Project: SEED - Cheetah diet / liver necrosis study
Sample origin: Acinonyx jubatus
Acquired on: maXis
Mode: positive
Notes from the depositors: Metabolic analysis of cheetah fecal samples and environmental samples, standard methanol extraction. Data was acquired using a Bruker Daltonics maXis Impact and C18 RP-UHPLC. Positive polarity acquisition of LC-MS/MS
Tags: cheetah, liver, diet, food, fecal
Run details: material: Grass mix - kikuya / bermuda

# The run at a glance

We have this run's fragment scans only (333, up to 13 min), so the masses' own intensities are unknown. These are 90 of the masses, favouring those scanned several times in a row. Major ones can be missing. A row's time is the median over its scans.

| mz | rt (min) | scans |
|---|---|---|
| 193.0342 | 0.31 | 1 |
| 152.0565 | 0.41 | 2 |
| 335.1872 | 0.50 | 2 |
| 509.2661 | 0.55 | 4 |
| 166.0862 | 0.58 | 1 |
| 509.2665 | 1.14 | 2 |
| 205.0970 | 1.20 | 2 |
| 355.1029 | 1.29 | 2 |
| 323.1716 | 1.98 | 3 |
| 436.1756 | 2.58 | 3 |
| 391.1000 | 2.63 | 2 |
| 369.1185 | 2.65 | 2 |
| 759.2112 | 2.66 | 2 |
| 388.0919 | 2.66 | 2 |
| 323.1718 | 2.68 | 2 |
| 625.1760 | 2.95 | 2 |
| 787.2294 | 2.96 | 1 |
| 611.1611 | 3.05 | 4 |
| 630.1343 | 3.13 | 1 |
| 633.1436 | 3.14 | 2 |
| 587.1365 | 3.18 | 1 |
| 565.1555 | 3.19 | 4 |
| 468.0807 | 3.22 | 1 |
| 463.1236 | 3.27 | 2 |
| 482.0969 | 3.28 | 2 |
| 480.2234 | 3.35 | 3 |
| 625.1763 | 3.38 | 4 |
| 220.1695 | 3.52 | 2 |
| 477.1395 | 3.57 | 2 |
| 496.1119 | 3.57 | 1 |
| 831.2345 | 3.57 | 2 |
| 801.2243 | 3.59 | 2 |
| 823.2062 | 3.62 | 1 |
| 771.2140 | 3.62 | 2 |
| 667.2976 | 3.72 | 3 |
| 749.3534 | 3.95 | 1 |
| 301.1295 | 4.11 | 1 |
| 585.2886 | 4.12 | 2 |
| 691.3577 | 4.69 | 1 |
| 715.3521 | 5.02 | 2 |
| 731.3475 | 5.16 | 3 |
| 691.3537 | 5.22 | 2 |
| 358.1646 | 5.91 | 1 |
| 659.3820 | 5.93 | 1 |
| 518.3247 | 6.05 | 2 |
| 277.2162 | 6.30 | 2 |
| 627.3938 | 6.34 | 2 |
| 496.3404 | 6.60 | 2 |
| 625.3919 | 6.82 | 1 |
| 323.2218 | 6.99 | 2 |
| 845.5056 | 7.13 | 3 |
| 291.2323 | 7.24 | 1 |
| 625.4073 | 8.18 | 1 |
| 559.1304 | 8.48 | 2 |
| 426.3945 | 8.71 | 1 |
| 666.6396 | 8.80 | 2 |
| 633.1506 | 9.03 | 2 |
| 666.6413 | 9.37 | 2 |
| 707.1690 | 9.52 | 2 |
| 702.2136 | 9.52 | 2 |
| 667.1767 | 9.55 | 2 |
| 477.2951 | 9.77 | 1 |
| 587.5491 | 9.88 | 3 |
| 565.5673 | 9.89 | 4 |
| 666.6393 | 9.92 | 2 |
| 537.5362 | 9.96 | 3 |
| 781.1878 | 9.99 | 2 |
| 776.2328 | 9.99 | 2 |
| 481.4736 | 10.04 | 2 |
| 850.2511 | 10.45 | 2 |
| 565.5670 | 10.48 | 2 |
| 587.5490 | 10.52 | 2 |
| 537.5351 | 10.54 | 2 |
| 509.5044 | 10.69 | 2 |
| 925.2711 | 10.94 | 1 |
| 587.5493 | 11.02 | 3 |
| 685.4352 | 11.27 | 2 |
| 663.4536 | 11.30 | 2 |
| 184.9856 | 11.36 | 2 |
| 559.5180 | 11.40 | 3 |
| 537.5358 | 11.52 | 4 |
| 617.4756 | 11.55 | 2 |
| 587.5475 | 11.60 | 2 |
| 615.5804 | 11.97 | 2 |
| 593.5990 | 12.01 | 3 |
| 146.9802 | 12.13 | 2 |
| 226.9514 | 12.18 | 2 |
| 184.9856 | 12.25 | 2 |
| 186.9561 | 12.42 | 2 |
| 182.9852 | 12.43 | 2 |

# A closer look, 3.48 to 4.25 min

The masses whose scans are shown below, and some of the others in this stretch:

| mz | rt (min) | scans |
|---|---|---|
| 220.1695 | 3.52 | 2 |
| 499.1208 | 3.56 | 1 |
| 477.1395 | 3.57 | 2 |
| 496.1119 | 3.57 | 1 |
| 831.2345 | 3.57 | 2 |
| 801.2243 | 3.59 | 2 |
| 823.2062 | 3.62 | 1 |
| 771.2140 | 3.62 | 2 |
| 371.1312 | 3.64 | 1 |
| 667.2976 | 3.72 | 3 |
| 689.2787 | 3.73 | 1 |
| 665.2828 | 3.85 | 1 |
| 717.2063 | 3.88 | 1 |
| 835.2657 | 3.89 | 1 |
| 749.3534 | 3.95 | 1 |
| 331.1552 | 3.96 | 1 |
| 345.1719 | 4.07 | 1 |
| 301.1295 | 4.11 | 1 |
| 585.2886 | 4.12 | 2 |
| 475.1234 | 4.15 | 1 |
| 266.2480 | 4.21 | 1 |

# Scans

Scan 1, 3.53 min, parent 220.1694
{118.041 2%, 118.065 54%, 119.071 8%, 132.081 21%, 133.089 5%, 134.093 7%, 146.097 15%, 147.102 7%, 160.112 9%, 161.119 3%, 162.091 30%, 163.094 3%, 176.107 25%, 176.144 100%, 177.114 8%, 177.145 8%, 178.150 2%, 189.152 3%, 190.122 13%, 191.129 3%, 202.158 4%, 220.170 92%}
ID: C14H22NO+; most likely C14H21NO as [M+H]+. No structure assigned. (p = 0.96).
Candidates for C14H21NO [M+H]+, with the chance of each:
  4-(4-butylphenyl)morpholine, CCCCc1ccc(N2CCOCC2)cc1, p=0.14
  4-[4-(2-methylpropyl)phenyl]morpholine, CC(C)Cc1ccc(N2CCOCC2)cc1, p=0.05
  4-[3-(2-methylpropyl)phenyl]morpholine, CC(C)Cc1cccc(N2CCOCC2)c1, p=0.04
  none of these, p=0.77
Peaks:
  220.170 C14H22NO+ precursor
  202.158 C14H20N+ loss of H2O
  190.122 C12H16NO+ loss of C2H6
  176.144 C12H18N+ loss of C2H4O
  176.107 C11H14NO+ loss of C3H8
  162.091 C10H12NO+ loss of C4H10
  160.112 C11H14N+ loss of C3H8O
  146.097 C10H12N+ loss of C4H10O
  132.081 C9H10N+ loss of C5H12O
  118.065 C8H8N+ loss of C6H14O

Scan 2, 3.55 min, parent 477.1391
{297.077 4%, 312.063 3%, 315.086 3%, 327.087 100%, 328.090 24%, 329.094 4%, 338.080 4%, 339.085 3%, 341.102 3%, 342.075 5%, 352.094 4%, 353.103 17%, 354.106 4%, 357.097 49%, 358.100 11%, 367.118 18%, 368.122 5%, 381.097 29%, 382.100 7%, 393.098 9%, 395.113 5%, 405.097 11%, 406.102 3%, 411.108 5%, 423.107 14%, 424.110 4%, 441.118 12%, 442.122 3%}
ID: [M+H]+ of C23H24O11; probably COc1cc(-c2cc(=O)c3c(O)c(C4OC(CO)C(O)C(O)C4O)c(OC)cc3o2)ccc1O or a near isomer. (p = 0.82).
Peaks:
  441.118 C23H21O9+ loss of 2 H2O
  423.107 C23H19O8+ loss of 3 H2O
  411.108 C22H19O8+
  405.097 C23H17O7+
  395.113 C22H19O7+
  393.098 C22H17O7+
  381.097 C21H17O7+
  367.118 C21H19O6+ loss of C2H6O5
  357.097 C19H17O7+ loss of C4H8O4
  353.103 C20H17O6+ loss of C3H8O5
  327.087 C18H15O6+ loss of C5H10O5

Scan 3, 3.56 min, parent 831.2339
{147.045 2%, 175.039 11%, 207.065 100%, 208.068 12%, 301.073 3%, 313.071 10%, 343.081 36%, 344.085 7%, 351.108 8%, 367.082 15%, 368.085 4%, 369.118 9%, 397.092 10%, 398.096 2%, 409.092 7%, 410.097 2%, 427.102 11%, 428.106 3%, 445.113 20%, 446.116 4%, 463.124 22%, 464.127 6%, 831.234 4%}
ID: C39H43O20+; most likely C39H42O20 as [M+H]+. No structure assigned. (p = 0.97). Likely class: Flavonoids.
Candidates for C39H42O20 [M+H]+, with the chance of each:
  7-O-(6-sinapoylglucosyl)isoscoparin, COc1cc(-c2cc(=O)c3c(O)c(C4OC(CO)C(O)C(O)C4O)c(OC4OC(COC(=O)C=Cc5cc(OC)c(O)c(OC)c5)C(O)C(O)C4O)cc3o2)ccc1O, p=0.22
  COc1cc(-c2cc(=O)c3c(O)c(C4OC(CO)C(O)C(O)C4OC4OC(COC(=O)C=Cc5cc(OC)c(O)c(OC)c5)C(O)C(O)C4O)c(O)cc3o2)ccc1O (in silico), p=0.12
  none of these, p=0.66
Peaks:
  831.234 C39H43O20+ precursor
  463.124 C22H23O11+
  445.113 C22H21O10+
  427.102 C22H19O9+
  409.092 C22H17O8+
  397.092 C21H17O8+
  369.118 C17H21O9+
  367.082 C20H15O7+
  351.108 C17H19O8+
  343.081 C18H15O7+
  313.071 C17H13O6+
  207.065 C11H11O4+
  175.039 C10H7O3+

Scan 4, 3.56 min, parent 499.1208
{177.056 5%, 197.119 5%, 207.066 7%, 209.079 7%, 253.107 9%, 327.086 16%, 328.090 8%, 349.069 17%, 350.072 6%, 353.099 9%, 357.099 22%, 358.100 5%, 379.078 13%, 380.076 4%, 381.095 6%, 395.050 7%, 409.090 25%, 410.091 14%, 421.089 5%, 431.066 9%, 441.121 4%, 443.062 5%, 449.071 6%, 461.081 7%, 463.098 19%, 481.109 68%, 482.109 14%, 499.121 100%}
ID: Appears at about the same time as scan 2, and the two masses fit one molecule, C23H24O11, as [M+H]+ there and [M+Na]+ here. So this ion is probably C23H24NaO11+.
Peaks:
  499.121 C23H24NaO11+ precursor
  481.109 C23H22NaO10+ loss of H2O
  421.089 C21H18NaO8+ loss of C2H6O3
  409.090 C20H18NaO8+ loss of C3H6O3
  381.095 C19H18NaO7+ loss of C4H6O4
  379.078 C19H16NaO7+ loss of C4H8O4
  353.099 C18H18NaO6+ loss of C5H6O5
  349.069 C18H14NaO6+ loss of C5H10O5
  327.086 C18H15O6+ loss of C5H9NaO5
  253.107 C13H17O5+
  209.079 C9H14NaO4+
  207.066 C11H11O4+
  177.056 C10H9O3+

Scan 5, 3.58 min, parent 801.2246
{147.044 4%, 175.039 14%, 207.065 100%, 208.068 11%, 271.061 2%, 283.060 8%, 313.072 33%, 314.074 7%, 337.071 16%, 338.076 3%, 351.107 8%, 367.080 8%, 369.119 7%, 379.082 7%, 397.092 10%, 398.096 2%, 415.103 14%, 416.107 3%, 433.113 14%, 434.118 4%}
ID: [M+H]+ of C38H40O19; a weak lead is 6'''-O-Sinapoylsaponarin, COc1cc(C=CC(=O)OCC2OC(Oc3cc4oc(-c5ccc(O)cc5)cc(=O)c4c(O)c3C3OC(CO)C(O)C(O)C3O)C(O)C(O)C2O)cc(OC)c1O or something close to it. (p = 0.52). Likely class: Flavonoids.
Candidates for C38H40O19 [M+H]+, with the chance of each:
  6'''-O-Sinapoylsaponarin, COc1cc(C=CC(=O)OCC2OC(Oc3cc4oc(-c5ccc(O)cc5)cc(=O)c4c(O)c3C3OC(CO)C(O)C(O)C3O)C(O)C(O)C2O)cc(OC)c1O, p=0.14
  2''-O-(6-sinapoylglucosyl)isovitexin, COc1cc(C=CC(=O)OCC2OC(OC3C(c4c(O)cc5oc(-c6ccc(O)cc6)cc(=O)c5c4O)OC(CO)C(O)C3O)C(O)C(O)C2O)cc(OC)c1O, p=0.09
  none of these, p=0.77
Peaks:
  433.113 C21H21O10+
  415.103 C21H19O9+
  397.092 C21H17O8+
  379.082 C21H15O7+
  369.119 C17H21O9+
  367.080 C20H15O7+
  351.107 C17H19O8+
  337.071 C19H13O6+
  313.072 C17H13O6+
  283.060 C16H11O5+
  207.065 C11H11O4+
  175.039 C10H7O3+
  147.044 C9H7O2+

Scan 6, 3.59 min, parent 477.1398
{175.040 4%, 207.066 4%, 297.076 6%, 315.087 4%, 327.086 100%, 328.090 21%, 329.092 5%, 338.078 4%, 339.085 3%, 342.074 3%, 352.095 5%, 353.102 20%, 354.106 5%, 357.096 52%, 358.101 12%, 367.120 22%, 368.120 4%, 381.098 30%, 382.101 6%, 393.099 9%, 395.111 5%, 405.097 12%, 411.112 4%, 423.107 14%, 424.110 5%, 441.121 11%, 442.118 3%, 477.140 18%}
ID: [M+H]+ of C23H24O11; probably COc1cc(-c2cc(=O)c3c(O)c(C4OC(CO)C(O)C(O)C4O)c(OC)cc3o2)ccc1O or a near isomer. (p = 0.82).
Peaks:
  477.140 C23H25O11+ precursor
  423.107 C23H19O8+ loss of 3 H2O
  405.097 C23H17O7+
  381.098 C21H17O7+
  357.096 C19H17O7+ loss of C4H8O4
  353.102 C20H17O6+ loss of C3H8O5
  327.086 C18H15O6+ loss of C5H10O5
  297.076 C17H13O5+ loss of C6H12O6
  207.066 C11H11O4+

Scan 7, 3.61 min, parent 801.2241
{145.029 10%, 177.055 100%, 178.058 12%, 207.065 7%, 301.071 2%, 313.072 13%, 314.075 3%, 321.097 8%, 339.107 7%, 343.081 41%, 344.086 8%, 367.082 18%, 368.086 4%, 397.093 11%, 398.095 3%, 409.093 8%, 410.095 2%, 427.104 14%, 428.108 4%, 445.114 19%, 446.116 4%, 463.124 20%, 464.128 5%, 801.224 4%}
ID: [M+H]+ of C38H40O19: isoscoparin 2''-[6-(E)-feruloylglucoside], COc1cc(C=CC(=O)OCC2OC(OC3C(c4c(O)cc5oc(-c6ccc(O)c(OC)c6)cc(=O)c5c4O)OC(CO)C(O)C3O)C(O)C(O)C2O)ccc1O, or an isomer much like it. (p = 0.95). Likely class: Flavonoids.
Peaks:
  801.224 C38H41O19+ precursor
  463.124 C22H23O11+
  445.114 C22H21O10+
  409.093 C22H17O8+
  397.093 C21H17O8+
  367.082 C20H15O7+
  343.081 C18H15O7+
  339.107 C16H19O8+
  321.097 C16H17O7+
  207.065 C11H11O4+
  177.055 C10H9O3+
  145.029 C9H5O2+

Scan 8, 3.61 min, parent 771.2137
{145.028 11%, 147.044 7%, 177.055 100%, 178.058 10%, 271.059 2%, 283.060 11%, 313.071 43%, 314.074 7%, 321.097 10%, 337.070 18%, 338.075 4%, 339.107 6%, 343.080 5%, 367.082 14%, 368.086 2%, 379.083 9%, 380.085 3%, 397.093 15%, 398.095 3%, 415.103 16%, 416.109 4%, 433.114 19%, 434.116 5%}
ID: Ion formula C37H39O18+; adduct and structure open. (p = 1.00). Likely class: Flavonoids.
Peaks:
  433.114 C21H21O10+
  415.103 C21H19O9+
  397.093 C21H17O8+
  379.083 C21H15O7+
  367.082 C20H15O7+
  343.080 C18H15O7+
  339.107 C16H19O8+
  337.070 C19H13O6+
  321.097 C16H17O7+
  313.071 C17H13O6+
  283.060 C16H11O5+
  177.055 C10H9O3+
  147.044 C9H7O2+
  145.028 C9H5O2+

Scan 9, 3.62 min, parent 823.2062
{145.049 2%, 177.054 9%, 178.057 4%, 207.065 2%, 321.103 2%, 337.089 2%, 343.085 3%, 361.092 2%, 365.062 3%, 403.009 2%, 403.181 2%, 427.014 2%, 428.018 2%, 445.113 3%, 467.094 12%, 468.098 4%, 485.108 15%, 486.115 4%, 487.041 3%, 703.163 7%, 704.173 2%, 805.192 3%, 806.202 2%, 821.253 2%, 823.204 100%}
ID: Appears at about the same time as scan 7, and together they fit one molecule, C38H40O19, as [M+H]+ there and [M+Na]+ here. [M+Na]+ of C38H40O19: isoscoparin 2''-[6-(E)-feruloylglucoside], COc1cc(C=CC(=O)OCC2OC(OC3C(c4c(O)cc5oc(-c6ccc(O)c(OC)c6)cc(=O)c5c4O)OC(CO)C(O)C3O)C(O)C(O)C2O)ccc1O, or an isomer much like it. (p = 0.98). Likely class: Flavonoids.
Candidates for C38H40O19 [M+Na]+, with the chance of each:
  isoscoparin 2''-[6-(E)-feruloylglucoside], COc1cc(C=CC(=O)OCC2OC(OC3C(c4c(O)cc5oc(-c6ccc(O)c(OC)c6)cc(=O)c5c4O)OC(CO)C(O)C3O)C(O)C(O)C2O)ccc1O, p=0.11
  COc1cc(C=CC(=O)OCC2OC(Oc3cc4oc(-c5ccc(O)c(OC)c5)cc(=O)c4c(O)c3C3OC(CO)C(O)C(O)C3O)C(O)C(O)C2O)ccc1O (in silico), p=0.07
  none of these, p=0.82
Peaks:
  823.204 C38H40NaO19+ precursor
  806.202 C38H39NaO18+•
  805.192 C38H38NaO18+ loss of H2O
  703.163 C34H32NaO15+ loss of C4H8O4
  486.115 C24H22O11+•
  485.108 C24H21O11+
  467.094 C22H20NaO10+
  445.113 C22H21O10+
  428.018 C14H13NaO14+•
  427.014 C16H11O14+
  365.062 C18H14NaO7+
  361.092 C18H17O8+
  343.085 C9H20NaO12+
  337.089 C14H18NaO8+
  321.103 C9H21O12+
  207.065 C11H11O4+
  177.054 C10H9O3+
  145.049 C6H9O4+

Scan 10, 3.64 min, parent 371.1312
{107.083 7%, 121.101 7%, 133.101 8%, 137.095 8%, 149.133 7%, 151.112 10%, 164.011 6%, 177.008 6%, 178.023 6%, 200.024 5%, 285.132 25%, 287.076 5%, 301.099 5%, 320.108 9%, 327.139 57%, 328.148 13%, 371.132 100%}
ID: Mass differences fit C3H2O3 to 285.132. By mass alone: 151.112 C10H15O+, 149.133 C11H17+, 133.101 C10H13+, 121.101 C9H13+.

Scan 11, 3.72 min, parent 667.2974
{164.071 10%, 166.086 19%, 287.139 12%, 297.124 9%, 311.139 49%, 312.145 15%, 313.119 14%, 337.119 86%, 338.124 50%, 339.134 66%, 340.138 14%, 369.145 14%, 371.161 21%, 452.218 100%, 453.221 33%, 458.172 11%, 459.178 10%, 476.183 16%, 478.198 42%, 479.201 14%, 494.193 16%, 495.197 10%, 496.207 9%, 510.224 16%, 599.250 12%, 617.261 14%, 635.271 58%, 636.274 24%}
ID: C34H43N4O10+; most likely C34H42N4O10 as [M+H]+. No structure assigned. (p = 0.93). Likely class: Tetrapyrroles and derivatives.
Candidates for C34H42N4O10 [M+H]+, with the chance of each:
  COC(=O)C1C(=O)c2c([nH]c(CC3NC(=O)C(C)=C3CCO)c2C)C1c1[nH]c(CC2NC(=O)C(C(O)CO)=C2C)c(C)c1CCC(=O)O (in silico), p=0.16
  none of these, p=0.84
Peaks:
  635.271 C33H39N4O9+ loss of CH4O
  617.261 C33H37N4O8+
  599.250 C33H35N4O7+
  510.224 C27H32N3O7+ loss of C7H11NO3
  496.207 C26H30N3O7+ loss of C8H13NO3
  495.197 C23H31N2O10+ loss of C11H12N2
  494.193 C26H28N3O7+ loss of C8H15NO3
  478.198 C26H28N3O6+ loss of C8H15NO4
  459.178 C26H25N3O5+•
  458.172 C26H24N3O5+
  452.218 C25H30N3O5+
  371.161 C20H23N2O5+
  369.145 C20H21N2O5+
  339.134 C19H19N2O4+
  338.124 C16H20NO7+
  337.119 C19H17N2O4+
  313.119 C17H17N2O4+
  311.139 C18H19N2O3+
  297.124 C17H17N2O3+
  287.139 C16H19N2O3+
  166.086 C9H12NO2+
  164.071 C9H10NO2+

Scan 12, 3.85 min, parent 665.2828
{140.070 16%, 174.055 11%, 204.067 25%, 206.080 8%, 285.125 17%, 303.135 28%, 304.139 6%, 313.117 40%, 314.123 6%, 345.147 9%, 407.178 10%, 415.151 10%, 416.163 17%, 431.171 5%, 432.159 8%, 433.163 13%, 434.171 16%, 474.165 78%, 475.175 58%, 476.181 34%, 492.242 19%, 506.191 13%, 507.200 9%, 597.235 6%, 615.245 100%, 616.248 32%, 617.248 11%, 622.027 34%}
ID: C34H41N4O10+; most likely C34H40N4O10 as [M+H]+. No structure assigned. (p = 0.91). Likely class: Tetrapyrroles and derivatives.
Peaks:
  615.245 C33H35N4O8+
  597.235 C33H33N4O7+
  506.191 C27H28N3O7+ loss of C7H13NO3
  476.181 C26H26N3O6+ loss of C8H15NO4
  475.175 C28H27O7+ loss of C6H14N4O3
  474.165 C26H24N3O6+ loss of C8H17NO4
  434.171 C24H24N3O5+
  433.163 C24H23N3O5+•
  416.163 C26H24O5+•
  415.151 C21H23N2O7+
  303.135 C16H19N2O4+
  174.055 C10H8NO2+
  140.070 C7H10NO2+

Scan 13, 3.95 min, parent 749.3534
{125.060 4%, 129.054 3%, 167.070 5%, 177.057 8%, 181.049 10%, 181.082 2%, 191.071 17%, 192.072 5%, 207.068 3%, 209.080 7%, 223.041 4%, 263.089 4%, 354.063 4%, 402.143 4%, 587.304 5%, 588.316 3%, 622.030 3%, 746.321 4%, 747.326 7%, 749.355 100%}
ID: By mass alone: 129.054 C6H9O3+, 125.060 C7H9O2+.

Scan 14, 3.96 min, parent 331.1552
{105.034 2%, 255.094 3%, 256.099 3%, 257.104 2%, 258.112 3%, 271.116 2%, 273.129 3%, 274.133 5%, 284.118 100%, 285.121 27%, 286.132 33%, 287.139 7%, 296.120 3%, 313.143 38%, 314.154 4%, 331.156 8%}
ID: Tentative composition C20H19N4O+. (p = 0.54).
Peaks:
  331.156 C20H19N4O+ precursor
  284.118 C19H14N3+ loss of CH5NO
  274.133 C18H16N3+ loss of C2H3NO

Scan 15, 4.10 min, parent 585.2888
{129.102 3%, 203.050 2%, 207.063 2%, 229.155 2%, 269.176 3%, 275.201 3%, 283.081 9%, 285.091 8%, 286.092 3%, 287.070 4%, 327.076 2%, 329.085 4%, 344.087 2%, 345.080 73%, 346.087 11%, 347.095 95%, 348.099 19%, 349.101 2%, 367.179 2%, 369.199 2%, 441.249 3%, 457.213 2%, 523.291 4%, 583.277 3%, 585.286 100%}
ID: C27H46NaO12+; most likely C27H46O12 as [M+Na]+. No structure assigned. (p = 0.83).
Peaks:
  585.286 C27H46NaO12+ precursor
  347.095 C12H20NaO10+
  345.080 C12H18NaO10+
  329.085 C12H18NaO9+
  287.070 C19H11O3+
  285.091 C20H13O2+
  283.081 C13H15O7+

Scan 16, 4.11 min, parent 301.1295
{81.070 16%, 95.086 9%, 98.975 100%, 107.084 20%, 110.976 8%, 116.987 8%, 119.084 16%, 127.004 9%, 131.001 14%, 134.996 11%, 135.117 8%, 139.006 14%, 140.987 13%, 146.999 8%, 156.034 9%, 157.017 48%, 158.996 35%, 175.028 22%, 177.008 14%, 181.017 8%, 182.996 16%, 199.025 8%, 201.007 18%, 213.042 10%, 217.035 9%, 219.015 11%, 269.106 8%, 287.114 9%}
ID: By mass alone: 135.117 C10H15+, 95.086 C7H11+, 81.070 C6H9+.

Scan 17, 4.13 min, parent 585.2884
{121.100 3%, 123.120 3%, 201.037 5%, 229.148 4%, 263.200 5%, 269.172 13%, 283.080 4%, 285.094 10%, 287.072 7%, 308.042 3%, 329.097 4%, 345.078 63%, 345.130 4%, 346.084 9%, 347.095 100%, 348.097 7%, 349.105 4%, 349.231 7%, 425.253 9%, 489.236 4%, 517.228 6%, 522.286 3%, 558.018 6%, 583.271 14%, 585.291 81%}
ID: C27H46NaO12+; most likely C27H46O12 as [M+Na]+. No structure assigned. (p = 0.81).
Peaks:
  585.291 C27H46NaO12+ precursor
  425.253 C23H37O7+ loss of C4H9NaO5
  347.095 C12H20NaO10+
  345.078 C12H18NaO10+
  285.094 C11H18NaO7+
  269.172 C13H26NaO4+
  263.200 C17H27O2+
  201.037 C6H10NaO6+

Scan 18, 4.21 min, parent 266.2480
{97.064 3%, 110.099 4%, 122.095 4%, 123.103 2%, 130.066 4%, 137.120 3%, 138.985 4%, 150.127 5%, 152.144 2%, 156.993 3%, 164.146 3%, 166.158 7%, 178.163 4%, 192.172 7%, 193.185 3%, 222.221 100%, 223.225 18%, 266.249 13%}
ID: Ranked ion formulas (unconfirmed): C17H32NO+ 0.37.

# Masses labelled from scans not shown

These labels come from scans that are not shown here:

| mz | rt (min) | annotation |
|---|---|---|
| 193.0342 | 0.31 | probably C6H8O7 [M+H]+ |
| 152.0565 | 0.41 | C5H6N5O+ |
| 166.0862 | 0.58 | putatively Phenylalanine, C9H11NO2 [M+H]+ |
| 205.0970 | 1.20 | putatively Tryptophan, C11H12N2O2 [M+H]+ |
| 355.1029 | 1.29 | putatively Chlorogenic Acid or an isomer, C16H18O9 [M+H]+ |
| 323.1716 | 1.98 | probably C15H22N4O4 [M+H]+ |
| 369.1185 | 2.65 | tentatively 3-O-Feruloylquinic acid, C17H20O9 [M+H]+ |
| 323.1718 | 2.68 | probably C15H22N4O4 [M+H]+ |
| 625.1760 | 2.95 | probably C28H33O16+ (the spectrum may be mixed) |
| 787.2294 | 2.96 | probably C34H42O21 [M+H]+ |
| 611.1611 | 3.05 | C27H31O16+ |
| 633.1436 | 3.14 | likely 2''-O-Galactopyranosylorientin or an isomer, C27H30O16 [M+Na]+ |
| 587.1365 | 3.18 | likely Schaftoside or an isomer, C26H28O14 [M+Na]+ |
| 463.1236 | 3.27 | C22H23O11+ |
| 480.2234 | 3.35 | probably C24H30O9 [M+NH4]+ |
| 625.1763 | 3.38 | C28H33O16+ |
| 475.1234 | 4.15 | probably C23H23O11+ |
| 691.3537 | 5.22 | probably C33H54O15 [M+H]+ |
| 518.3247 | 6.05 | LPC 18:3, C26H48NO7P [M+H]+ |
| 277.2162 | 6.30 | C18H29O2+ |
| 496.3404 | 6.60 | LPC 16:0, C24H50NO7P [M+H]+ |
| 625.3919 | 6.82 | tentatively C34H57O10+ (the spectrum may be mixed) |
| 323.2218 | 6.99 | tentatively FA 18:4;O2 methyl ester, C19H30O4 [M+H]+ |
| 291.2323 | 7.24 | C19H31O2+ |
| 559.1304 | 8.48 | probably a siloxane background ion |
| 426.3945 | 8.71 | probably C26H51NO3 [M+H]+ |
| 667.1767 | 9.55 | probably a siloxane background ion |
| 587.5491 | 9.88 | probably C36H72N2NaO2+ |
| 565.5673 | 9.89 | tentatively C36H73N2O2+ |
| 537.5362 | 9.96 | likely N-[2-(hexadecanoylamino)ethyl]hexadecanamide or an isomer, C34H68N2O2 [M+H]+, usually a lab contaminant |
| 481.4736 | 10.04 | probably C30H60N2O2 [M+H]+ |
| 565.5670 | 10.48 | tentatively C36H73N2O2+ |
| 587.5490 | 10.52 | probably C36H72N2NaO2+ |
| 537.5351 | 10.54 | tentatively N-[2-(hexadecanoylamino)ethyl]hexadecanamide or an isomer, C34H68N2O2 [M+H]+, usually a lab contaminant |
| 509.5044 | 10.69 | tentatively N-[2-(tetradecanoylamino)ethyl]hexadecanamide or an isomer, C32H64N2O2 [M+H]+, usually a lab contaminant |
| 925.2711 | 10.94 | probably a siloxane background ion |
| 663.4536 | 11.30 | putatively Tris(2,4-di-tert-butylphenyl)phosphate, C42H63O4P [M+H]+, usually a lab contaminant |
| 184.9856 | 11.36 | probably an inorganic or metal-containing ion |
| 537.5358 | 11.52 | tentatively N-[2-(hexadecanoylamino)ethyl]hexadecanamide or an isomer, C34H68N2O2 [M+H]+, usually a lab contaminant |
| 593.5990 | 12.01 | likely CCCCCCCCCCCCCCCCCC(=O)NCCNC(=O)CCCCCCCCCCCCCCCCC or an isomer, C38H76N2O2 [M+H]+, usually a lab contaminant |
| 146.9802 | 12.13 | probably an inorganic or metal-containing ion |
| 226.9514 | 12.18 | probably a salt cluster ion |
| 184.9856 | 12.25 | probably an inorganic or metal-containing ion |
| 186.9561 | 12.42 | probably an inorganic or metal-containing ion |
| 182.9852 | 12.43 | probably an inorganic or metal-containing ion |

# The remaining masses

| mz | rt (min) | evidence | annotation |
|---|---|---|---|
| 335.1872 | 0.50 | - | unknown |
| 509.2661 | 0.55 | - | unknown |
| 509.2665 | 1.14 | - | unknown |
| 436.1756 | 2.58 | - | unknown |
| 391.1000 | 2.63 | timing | probably [M+Na]+ of the molecule that gives 369.1185 (tentatively 3-O-Feruloylquinic acid) |
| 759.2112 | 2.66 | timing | probably [2M+Na]+ of the molecule that gives 369.1185 (tentatively 3-O-Feruloylquinic acid) |
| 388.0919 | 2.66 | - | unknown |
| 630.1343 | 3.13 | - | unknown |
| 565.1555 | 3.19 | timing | probably [M+H]+ of the molecule that gives 587.1365 (likely Schaftoside or an isomer) |
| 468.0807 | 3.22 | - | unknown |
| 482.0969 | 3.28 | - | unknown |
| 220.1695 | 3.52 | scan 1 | probably C14H21NO [M+H]+ |
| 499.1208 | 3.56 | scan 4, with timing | probably [M+Na]+ of the molecule that gives 477.1395 (C23H24O11) |
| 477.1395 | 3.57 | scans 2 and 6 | likely COc1cc(-c2cc(=O)c3c(O)c(C4OC(CO)C(O)C(O)C4O)c(OC)cc3o2)ccc1O or an isomer, C23H24O11 [M+H]+ |
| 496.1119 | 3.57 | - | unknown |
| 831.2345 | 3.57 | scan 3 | probably C39H42O20 [M+H]+ |
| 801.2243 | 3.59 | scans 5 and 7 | isoscoparin 2''-[6-(E)-feruloylglucoside] or an isomer, C38H40O19 [M+H]+ |
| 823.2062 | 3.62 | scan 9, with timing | probably [M+Na]+ of the molecule that gives 801.2243 (isoscoparin 2''-[6-(E)-feruloylglucoside] or an isomer) |
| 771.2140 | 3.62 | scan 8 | C37H39O18+ |
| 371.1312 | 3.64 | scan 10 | unknown |
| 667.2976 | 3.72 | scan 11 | probably C34H42N4O10 [M+H]+ |
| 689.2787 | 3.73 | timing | probably [M+Na]+ of the molecule that gives 667.2976 (C34H42N4O10) |
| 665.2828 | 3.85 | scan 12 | probably C34H40N4O10 [M+H]+ |
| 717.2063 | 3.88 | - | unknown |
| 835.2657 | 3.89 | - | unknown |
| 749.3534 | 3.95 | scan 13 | unknown |
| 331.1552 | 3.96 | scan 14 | tentatively C20H19N4O+ |
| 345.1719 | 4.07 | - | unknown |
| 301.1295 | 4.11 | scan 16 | unknown |
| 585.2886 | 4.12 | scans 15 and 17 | probably C27H46O12 [M+Na]+ |
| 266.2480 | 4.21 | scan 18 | unknown |
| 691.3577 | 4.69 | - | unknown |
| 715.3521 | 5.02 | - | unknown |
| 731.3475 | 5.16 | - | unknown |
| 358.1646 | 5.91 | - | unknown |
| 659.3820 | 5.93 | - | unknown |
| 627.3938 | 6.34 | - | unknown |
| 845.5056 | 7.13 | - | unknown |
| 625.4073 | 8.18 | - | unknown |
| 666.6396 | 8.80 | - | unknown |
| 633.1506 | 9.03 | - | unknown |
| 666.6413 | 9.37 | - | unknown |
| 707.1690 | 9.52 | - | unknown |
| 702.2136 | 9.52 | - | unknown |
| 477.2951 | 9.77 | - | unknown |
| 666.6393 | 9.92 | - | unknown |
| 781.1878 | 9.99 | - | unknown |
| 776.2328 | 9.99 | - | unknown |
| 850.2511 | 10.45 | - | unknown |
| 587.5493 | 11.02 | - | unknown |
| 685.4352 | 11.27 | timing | probably [M+Na]+ of the molecule that gives 663.4536 (putatively Tris(2,4-di-tert-butylphenyl)phosphate), usually a lab contaminant |
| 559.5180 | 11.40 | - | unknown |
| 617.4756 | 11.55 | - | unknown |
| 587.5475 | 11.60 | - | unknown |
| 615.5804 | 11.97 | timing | probably [M+Na]+ of the molecule that gives 593.5990 (C38H76N2O2), usually a lab contaminant |

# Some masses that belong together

- At 2.65 min, 3 masses probably come from one molecule, tentatively 3-O-Feruloylquinic acid (C17H20O9): 369.1185 [M+H]+, 391.1000 [M+Na]+ and 759.2112 [2M+Na]+.
- At 3.18 min, 2 masses probably come from one molecule, likely Schaftoside or an isomer (C26H28O14): 587.1365 [M+Na]+ and 565.1555 [M+H]+.
- At 3.57 min, 2 masses probably come from one molecule, likely COc1cc(-c2cc(=O)c3c(O)c(C4OC(CO)C(O)C(O)C4O)c(OC)cc3o2)ccc1O or an isomer (C23H24O11): 477.1395 [M+H]+ and 499.1208 [M+Na]+.
- At 3.59 min, 2 masses probably come from one molecule, isoscoparin 2''-[6-(E)-feruloylglucoside] or an isomer (C38H40O19): 801.2243 [M+H]+ and 823.2062 [M+Na]+.
- At 3.72 min, 2 masses probably come from one molecule, C34H42N4O10: 667.2976 [M+H]+ and 689.2787 [M+Na]+.
- At 11.30 min, 2 masses probably come from one molecule, putatively Tris(2,4-di-tert-butylphenyl)phosphate (C42H63O4P), usually a lab contaminant: 663.4536 [M+H]+ and 685.4352 [M+Na]+.
- At 12.01 min, 2 masses probably come from one molecule, likely CCCCCCCCCCCCCCCCCC(=O)NCCNC(=O)CCCCCCCCCCCCCCCCC or an isomer (C38H76N2O2), usually a lab contaminant: 593.5990 [M+H]+ and 615.5804 [M+Na]+.